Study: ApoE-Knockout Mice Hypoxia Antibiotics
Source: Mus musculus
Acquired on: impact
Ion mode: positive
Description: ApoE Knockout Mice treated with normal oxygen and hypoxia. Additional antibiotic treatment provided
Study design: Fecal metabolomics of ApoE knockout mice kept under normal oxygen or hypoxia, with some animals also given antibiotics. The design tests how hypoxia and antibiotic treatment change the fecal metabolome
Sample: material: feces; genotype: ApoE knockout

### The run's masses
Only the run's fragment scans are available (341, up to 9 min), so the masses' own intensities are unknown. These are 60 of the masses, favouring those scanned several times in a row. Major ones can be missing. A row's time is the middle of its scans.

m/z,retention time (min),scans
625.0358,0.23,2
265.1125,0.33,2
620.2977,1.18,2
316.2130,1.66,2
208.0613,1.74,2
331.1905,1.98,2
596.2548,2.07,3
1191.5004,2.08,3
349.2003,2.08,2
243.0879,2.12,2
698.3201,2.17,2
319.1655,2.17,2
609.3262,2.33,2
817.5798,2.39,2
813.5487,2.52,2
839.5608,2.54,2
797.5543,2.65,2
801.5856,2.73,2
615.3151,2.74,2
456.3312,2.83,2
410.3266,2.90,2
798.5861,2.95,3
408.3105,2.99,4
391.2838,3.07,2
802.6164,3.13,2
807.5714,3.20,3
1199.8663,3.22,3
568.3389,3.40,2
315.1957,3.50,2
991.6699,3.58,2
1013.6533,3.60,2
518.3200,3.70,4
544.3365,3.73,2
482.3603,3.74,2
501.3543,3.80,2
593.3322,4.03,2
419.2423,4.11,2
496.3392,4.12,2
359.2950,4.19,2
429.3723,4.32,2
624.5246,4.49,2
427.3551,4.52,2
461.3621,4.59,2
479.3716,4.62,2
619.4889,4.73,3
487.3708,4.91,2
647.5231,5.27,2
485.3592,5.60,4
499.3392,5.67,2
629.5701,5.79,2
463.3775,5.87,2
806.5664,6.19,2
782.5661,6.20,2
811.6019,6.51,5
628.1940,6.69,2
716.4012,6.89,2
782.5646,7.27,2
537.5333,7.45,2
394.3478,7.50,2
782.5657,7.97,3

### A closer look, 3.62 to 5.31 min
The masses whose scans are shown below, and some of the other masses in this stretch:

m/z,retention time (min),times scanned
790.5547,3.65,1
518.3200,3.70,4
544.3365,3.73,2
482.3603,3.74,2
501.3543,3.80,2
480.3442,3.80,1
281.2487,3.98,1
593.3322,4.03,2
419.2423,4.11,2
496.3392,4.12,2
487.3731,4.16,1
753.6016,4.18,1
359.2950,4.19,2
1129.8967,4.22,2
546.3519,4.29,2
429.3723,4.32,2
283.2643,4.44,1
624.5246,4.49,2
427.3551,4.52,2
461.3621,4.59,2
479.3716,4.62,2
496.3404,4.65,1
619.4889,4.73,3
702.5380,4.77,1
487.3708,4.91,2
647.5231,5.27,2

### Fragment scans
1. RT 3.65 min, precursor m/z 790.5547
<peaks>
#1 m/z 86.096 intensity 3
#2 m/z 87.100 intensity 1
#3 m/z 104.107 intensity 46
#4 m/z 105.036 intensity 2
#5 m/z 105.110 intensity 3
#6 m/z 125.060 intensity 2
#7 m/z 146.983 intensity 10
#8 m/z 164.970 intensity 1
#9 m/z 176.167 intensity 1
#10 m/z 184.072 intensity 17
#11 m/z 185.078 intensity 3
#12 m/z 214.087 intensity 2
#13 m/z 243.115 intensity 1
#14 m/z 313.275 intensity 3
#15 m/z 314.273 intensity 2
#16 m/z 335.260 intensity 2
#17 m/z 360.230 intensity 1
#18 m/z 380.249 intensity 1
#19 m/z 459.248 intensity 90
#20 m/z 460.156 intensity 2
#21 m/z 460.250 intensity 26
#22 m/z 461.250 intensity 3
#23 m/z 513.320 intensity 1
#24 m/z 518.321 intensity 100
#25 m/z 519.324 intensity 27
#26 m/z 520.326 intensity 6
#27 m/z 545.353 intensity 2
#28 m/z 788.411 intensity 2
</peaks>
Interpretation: A weak lead: PC 34:2;O2, C42H80NO10P, [M+H]+. This scan alone may not settle the call. Estimated probability 0.52.
Peak formulas, by exact mass: 104.107 = C5H14NO+

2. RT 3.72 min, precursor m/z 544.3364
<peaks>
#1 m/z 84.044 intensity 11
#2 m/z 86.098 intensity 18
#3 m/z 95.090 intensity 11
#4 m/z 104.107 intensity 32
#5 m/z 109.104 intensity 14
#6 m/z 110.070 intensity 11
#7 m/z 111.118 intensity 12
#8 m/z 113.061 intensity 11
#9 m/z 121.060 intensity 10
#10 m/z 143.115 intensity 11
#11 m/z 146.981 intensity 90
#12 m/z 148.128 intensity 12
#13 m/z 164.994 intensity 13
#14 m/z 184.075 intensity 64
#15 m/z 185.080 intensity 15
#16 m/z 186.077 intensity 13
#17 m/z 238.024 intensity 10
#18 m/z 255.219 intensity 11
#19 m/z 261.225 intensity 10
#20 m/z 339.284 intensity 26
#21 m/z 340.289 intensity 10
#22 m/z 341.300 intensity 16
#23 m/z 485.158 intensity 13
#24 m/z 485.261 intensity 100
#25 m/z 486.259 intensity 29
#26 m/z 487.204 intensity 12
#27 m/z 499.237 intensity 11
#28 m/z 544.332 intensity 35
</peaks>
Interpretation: Best ion formula, uncertain: C26H52NNaO7P+. Estimated probability 0.59. Likely class: Glycerophospholipids.
Peak formulas, by exact mass: 84.044 = C4H6NO+; 104.107 = C5H14NO+; 111.118 = C8H15+; 113.061 = C6H9O2+; 164.994 = C2H7NaO5P+; 485.261 = C23H43NaO7P+ loss of C3H9N; 486.259 = C22H42NNaO7P+ loss of C4H10

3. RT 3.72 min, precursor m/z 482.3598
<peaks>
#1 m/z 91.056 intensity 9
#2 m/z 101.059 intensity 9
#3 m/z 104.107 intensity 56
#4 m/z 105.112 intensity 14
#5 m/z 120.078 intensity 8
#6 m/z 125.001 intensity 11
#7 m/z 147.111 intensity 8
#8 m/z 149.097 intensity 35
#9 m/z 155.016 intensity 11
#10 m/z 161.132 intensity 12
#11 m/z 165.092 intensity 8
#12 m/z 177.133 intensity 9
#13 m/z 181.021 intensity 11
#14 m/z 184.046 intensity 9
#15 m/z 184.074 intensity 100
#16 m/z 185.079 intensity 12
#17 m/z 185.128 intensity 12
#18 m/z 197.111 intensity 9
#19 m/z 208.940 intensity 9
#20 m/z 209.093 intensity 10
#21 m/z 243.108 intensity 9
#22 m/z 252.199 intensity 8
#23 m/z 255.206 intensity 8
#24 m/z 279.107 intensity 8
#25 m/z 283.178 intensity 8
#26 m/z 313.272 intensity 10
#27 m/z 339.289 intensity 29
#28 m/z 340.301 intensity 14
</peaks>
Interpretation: Likely the lipid LPC O-16:0 (C24H52NO6P, [M+H]+). This scan alone may not settle the call. Estimated probability 0.70.
Peak formulas, by exact mass: 101.059 = C5H9O2+; 104.107 = C5H14NO+; 125.001 = C2H6O4P+; 149.097 = C10H13O+; 161.132 = C12H17+; 165.092 = C10H13O2+; 184.074 = C5H15NO4P+; 209.093 = C8H18O4P+; 339.289 = C21H39O3+

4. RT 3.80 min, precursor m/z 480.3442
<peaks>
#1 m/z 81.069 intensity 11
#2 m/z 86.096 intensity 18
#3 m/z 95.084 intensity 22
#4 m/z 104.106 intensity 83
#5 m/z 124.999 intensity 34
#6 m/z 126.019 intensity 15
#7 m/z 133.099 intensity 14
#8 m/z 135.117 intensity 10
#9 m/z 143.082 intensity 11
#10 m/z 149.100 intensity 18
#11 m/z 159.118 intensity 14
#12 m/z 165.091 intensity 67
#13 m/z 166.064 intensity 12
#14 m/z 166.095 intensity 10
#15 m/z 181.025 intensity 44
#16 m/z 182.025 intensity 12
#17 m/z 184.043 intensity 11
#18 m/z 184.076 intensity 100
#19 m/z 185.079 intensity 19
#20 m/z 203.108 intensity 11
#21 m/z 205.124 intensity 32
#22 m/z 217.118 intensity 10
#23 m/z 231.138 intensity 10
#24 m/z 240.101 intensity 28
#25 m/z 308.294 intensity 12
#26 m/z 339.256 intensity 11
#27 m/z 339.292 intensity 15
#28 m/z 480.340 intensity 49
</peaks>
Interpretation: The ion is C24H51NO6P+. Estimated probability 0.99. Likely class: Glycerophospholipids.
Peak formulas, by exact mass: 81.069 = C6H9+; 86.096 = C5H12N+; 104.106 = C5H14NO+; 124.999 = C2H6O4P+; 126.019 = C5H4NO3+; 135.117 = C10H15+; 159.118 = C12H15+; 165.091 = C10H13O2+; 166.064 = C5H13NO3P+; 203.108 = C13H15O2+; 205.124 = C13H17O2+; 231.138 = C15H19O2+; 308.294 = C20H38NO+; 339.292 = C21H39O3+

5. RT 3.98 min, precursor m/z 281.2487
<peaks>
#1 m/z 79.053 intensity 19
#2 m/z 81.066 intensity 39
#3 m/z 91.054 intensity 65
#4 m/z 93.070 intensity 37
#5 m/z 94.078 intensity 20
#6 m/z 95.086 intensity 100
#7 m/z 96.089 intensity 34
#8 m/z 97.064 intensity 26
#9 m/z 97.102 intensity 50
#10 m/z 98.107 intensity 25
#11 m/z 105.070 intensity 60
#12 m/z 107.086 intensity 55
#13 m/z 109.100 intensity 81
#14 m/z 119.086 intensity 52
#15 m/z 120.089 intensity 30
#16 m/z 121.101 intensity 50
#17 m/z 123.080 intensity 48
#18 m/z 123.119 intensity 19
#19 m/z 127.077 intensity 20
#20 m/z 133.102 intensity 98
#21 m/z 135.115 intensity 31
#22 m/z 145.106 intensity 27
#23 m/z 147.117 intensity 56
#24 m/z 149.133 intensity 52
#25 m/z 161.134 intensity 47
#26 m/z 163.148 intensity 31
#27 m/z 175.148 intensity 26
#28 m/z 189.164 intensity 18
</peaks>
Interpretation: Best ion formula, uncertain: C18H33O2+. This scan alone may not settle the call. Estimated probability 0.86.
Peak formulas, by exact mass: 79.053 = C6H7+; 91.054 = C7H7+; 93.070 = C7H9+; 95.086 = C7H11+; 97.064 = C6H9O+; 97.102 = C7H13+; 105.070 = C8H9+; 107.086 = C8H11+; 109.100 = C8H13+; 119.086 = C9H11+; 121.101 = C9H13+; 123.080 = C8H11O+; 133.102 = C10H13+; 147.117 = C11H15+; 149.133 = C11H17+; 163.148 = C12H19+

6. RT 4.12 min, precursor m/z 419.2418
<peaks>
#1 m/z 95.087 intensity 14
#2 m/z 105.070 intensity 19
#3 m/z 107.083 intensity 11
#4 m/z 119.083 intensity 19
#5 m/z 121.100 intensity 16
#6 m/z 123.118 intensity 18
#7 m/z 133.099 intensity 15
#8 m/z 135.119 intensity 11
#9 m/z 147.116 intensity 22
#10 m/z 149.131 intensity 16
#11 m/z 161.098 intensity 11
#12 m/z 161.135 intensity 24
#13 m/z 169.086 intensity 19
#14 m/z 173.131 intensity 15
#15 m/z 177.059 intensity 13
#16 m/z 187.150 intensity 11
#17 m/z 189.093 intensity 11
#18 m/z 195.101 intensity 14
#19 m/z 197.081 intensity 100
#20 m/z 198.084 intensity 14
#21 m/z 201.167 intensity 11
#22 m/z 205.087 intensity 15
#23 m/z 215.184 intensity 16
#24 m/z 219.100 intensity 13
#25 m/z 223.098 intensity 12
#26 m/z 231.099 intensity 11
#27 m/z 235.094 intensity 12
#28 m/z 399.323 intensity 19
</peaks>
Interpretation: The ion is C24H35O6+. This scan alone may not settle the call. Estimated probability 0.96.
Peak formulas, by exact mass: 95.087 = C7H11+; 105.070 = C8H9+; 123.118 = C9H15+; 147.116 = C11H15+; 161.098 = C11H13O+; 169.086 = C9H13O3+; 187.150 = C14H19+; 189.093 = C12H13O2+; 195.101 = C11H15O3+; 197.081 = C10H13O4+; 205.087 = C12H13O3+; 219.100 = C13H15O3+; 223.098 = C12H15O4+

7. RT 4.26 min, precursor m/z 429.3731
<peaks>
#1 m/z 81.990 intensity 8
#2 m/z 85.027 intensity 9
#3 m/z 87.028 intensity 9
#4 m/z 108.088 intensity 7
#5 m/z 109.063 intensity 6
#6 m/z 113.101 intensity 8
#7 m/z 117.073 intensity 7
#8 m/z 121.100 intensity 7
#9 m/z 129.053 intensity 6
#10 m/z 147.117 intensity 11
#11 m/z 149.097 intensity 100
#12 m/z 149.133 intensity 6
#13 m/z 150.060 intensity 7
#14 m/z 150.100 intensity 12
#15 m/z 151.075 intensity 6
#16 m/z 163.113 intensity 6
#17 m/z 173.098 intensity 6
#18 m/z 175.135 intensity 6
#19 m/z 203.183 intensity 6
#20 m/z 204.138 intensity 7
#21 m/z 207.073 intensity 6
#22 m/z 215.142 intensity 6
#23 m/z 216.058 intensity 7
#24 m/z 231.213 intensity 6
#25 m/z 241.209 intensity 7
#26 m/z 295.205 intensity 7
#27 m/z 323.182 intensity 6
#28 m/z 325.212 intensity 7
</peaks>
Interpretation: Best ion formula, uncertain: C29H49O2+. Estimated probability 0.75.
Peak formulas, by exact mass: 147.117 = C11H15+; 149.097 = C10H13O+; 149.133 = C11H17+; 151.075 = C9H11O2+; 163.113 = C11H15O+; 215.142 = C15H19O+; 231.213 = C17H27+

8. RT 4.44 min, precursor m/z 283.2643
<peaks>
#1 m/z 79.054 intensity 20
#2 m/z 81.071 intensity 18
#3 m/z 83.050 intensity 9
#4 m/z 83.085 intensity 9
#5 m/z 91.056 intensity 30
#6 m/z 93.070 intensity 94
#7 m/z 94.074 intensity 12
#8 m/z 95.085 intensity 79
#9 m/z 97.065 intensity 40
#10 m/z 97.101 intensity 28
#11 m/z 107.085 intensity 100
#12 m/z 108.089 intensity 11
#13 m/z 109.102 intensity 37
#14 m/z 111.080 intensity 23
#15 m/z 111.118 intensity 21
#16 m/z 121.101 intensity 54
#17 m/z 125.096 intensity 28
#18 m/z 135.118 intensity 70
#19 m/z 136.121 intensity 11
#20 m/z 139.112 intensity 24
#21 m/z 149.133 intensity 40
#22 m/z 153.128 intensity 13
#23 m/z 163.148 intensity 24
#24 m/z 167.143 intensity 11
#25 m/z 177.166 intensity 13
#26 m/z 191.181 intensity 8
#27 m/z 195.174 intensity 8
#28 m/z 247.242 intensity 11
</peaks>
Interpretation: Ion C18H35O2+, likely [M+H]+ of C18H34O2; structure open. Estimated probability 0.87. Likely class: Fatty Acyls.
Peak formulas, by exact mass: 79.054 = C6H7+; 81.071 = C6H9+; 83.050 = C5H7O+; 83.085 = C6H11+; 91.056 = C7H7+; 93.070 = C7H9+; 95.085 = C7H11+; 97.065 = C6H9O+; 97.101 = C7H13+; 107.085 = C8H11+; 109.102 = C8H13+; 111.080 = C7H11O+; 111.118 = C8H15+; 121.101 = C9H13+; 125.096 = C8H13O+; 135.118 = C10H15+; 139.112 = C9H15O+; 149.133 = C11H17+; 153.128 = C10H17O+; 167.143 = C11H19O+; 195.174 = C13H23O+ loss of C5H12O; 247.242 = C18H31+ loss of 2 H2O

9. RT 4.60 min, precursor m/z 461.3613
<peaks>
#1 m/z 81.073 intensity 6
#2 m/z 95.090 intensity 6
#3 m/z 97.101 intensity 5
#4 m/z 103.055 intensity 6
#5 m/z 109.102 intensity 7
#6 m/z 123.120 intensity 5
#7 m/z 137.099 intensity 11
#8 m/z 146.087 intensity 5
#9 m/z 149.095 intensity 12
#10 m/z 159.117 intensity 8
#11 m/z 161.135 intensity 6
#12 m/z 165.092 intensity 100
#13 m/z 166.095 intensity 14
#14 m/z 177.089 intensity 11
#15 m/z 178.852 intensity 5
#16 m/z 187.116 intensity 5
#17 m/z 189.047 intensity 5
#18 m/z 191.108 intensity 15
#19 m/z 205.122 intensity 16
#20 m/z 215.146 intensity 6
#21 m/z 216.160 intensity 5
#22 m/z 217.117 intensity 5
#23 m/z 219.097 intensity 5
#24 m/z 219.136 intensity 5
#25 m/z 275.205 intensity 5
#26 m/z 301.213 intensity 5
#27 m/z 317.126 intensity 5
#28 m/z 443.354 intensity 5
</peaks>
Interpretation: Ion C29H49O4+, likely [M+H]+ of C29H48O4; structure open. Estimated probability 0.79. Likely class: Prenol lipids.
Peak formulas, by exact mass: 97.101 = C7H13+; 103.055 = C8H7+; 109.102 = C8H13+; 149.095 = C10H13O+; 159.117 = C12H15+; 165.092 = C10H13O2+; 191.108 = C12H15O2+; 205.122 = C13H17O2+; 443.354 = C29H47O3+ loss of H2O
Chance of each structure: 13'-carboxy-alpha-tocopherol, Cc1c(C)c2c(c(C)c1O)CCC(C)(CCCC(C)CCCC(C)CCCC(C)C(=O)O)O2 as [M+H]+, p=0.34; Cc1c(C)c2c(c(C)c1O)CCC(C)(CCCC(C)CCCC(C)(O)CCC(O)C(C)(C)O)O2 as [M+H-H2O]+, p=0.05; something else, p=0.61

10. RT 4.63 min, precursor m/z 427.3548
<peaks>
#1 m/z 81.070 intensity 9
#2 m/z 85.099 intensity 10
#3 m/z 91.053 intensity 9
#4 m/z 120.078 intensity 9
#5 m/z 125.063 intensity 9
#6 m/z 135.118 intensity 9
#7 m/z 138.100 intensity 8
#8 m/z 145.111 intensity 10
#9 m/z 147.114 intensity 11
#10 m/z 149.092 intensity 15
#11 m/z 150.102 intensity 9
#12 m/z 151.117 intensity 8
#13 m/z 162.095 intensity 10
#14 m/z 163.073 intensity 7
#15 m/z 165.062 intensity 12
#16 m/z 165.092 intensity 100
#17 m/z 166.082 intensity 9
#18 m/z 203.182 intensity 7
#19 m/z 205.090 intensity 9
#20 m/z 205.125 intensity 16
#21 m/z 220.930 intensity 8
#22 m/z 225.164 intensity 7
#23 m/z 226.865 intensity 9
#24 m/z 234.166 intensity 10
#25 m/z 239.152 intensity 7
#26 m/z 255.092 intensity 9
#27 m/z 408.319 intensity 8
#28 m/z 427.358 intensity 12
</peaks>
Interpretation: Best ion formula, uncertain: C29H47O2+. Estimated probability 0.67.
Peak formulas, by exact mass: 81.070 = C6H9+; 91.053 = C7H7+; 135.118 = C10H15+; 165.092 = C10H13O2+; 225.164 = C17H21+; 427.358 = C29H47O2+ precursor

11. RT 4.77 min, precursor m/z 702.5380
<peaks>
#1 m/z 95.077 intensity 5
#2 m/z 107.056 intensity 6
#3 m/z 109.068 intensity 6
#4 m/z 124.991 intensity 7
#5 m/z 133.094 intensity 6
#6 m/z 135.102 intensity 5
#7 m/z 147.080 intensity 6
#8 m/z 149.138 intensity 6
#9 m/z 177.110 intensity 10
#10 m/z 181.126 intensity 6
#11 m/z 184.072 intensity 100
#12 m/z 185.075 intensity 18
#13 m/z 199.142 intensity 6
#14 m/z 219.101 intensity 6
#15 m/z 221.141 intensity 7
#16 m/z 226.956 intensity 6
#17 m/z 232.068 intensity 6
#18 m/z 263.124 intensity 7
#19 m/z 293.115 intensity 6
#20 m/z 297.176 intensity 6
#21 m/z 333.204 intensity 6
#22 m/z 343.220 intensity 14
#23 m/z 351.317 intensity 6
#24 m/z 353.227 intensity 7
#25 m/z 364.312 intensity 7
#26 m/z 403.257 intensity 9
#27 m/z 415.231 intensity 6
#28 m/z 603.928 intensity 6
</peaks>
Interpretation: Best ion formula, uncertain: C39H77NO7P+. This scan alone may not settle the call.

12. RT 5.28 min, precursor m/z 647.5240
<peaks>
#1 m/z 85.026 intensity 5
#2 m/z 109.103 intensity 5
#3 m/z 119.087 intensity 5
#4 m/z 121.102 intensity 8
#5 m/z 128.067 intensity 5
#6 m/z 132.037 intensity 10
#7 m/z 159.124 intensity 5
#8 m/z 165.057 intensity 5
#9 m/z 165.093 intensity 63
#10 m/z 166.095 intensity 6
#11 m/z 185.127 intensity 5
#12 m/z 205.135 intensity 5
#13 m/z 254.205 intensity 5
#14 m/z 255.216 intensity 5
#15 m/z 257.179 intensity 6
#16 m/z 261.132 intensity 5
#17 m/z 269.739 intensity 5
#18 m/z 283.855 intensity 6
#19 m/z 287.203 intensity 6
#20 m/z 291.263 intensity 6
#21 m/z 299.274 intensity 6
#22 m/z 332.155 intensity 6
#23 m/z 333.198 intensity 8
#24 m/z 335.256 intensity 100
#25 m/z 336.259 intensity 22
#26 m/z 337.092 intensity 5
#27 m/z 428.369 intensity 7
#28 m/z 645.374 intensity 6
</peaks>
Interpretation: The ion is C40H71O6+. Estimated probability 0.95.
Peak formulas, by exact mass: 121.102 = C9H13+; 287.203 = C19H27O2+; 299.274 = C22H35+; 335.256 = C21H35O3+

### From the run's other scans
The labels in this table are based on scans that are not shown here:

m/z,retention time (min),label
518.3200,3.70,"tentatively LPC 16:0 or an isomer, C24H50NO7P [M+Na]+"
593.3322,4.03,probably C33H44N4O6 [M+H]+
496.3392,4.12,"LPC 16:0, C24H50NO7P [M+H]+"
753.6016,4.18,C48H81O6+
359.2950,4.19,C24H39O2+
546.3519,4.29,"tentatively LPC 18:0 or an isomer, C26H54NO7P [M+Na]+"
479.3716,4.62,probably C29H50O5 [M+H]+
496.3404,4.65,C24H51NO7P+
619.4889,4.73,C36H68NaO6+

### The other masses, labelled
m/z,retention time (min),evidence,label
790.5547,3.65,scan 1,"tentatively PC 34:2;O2, C42H80NO10P [M+H]+"
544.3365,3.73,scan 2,tentatively C26H52NNaO7P+
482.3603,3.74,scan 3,"likely LPC O-16:0, C24H52NO6P [M+H]+"
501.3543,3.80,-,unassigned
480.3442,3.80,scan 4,C24H51NO6P+
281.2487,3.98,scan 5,tentatively C18H33O2+
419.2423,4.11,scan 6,probably C24H35O6+
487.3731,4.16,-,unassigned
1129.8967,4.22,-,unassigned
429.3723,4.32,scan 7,tentatively C29H49O2+
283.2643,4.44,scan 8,probably C18H34O2 [M+H]+
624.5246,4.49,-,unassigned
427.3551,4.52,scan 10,tentatively C29H47O2+
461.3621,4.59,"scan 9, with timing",probably [M+H-H2O]+ of the molecule that gives 479.3716 (C29H50O5)
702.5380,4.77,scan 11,tentatively C39H77NO7P+
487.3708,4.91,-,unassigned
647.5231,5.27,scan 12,C40H71O6+

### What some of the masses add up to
- At 4.62 min, 2 masses probably come from one molecule, C29H50O5: 479.3716 [M+H]+ and 461.3621 [M+H-H2O]+.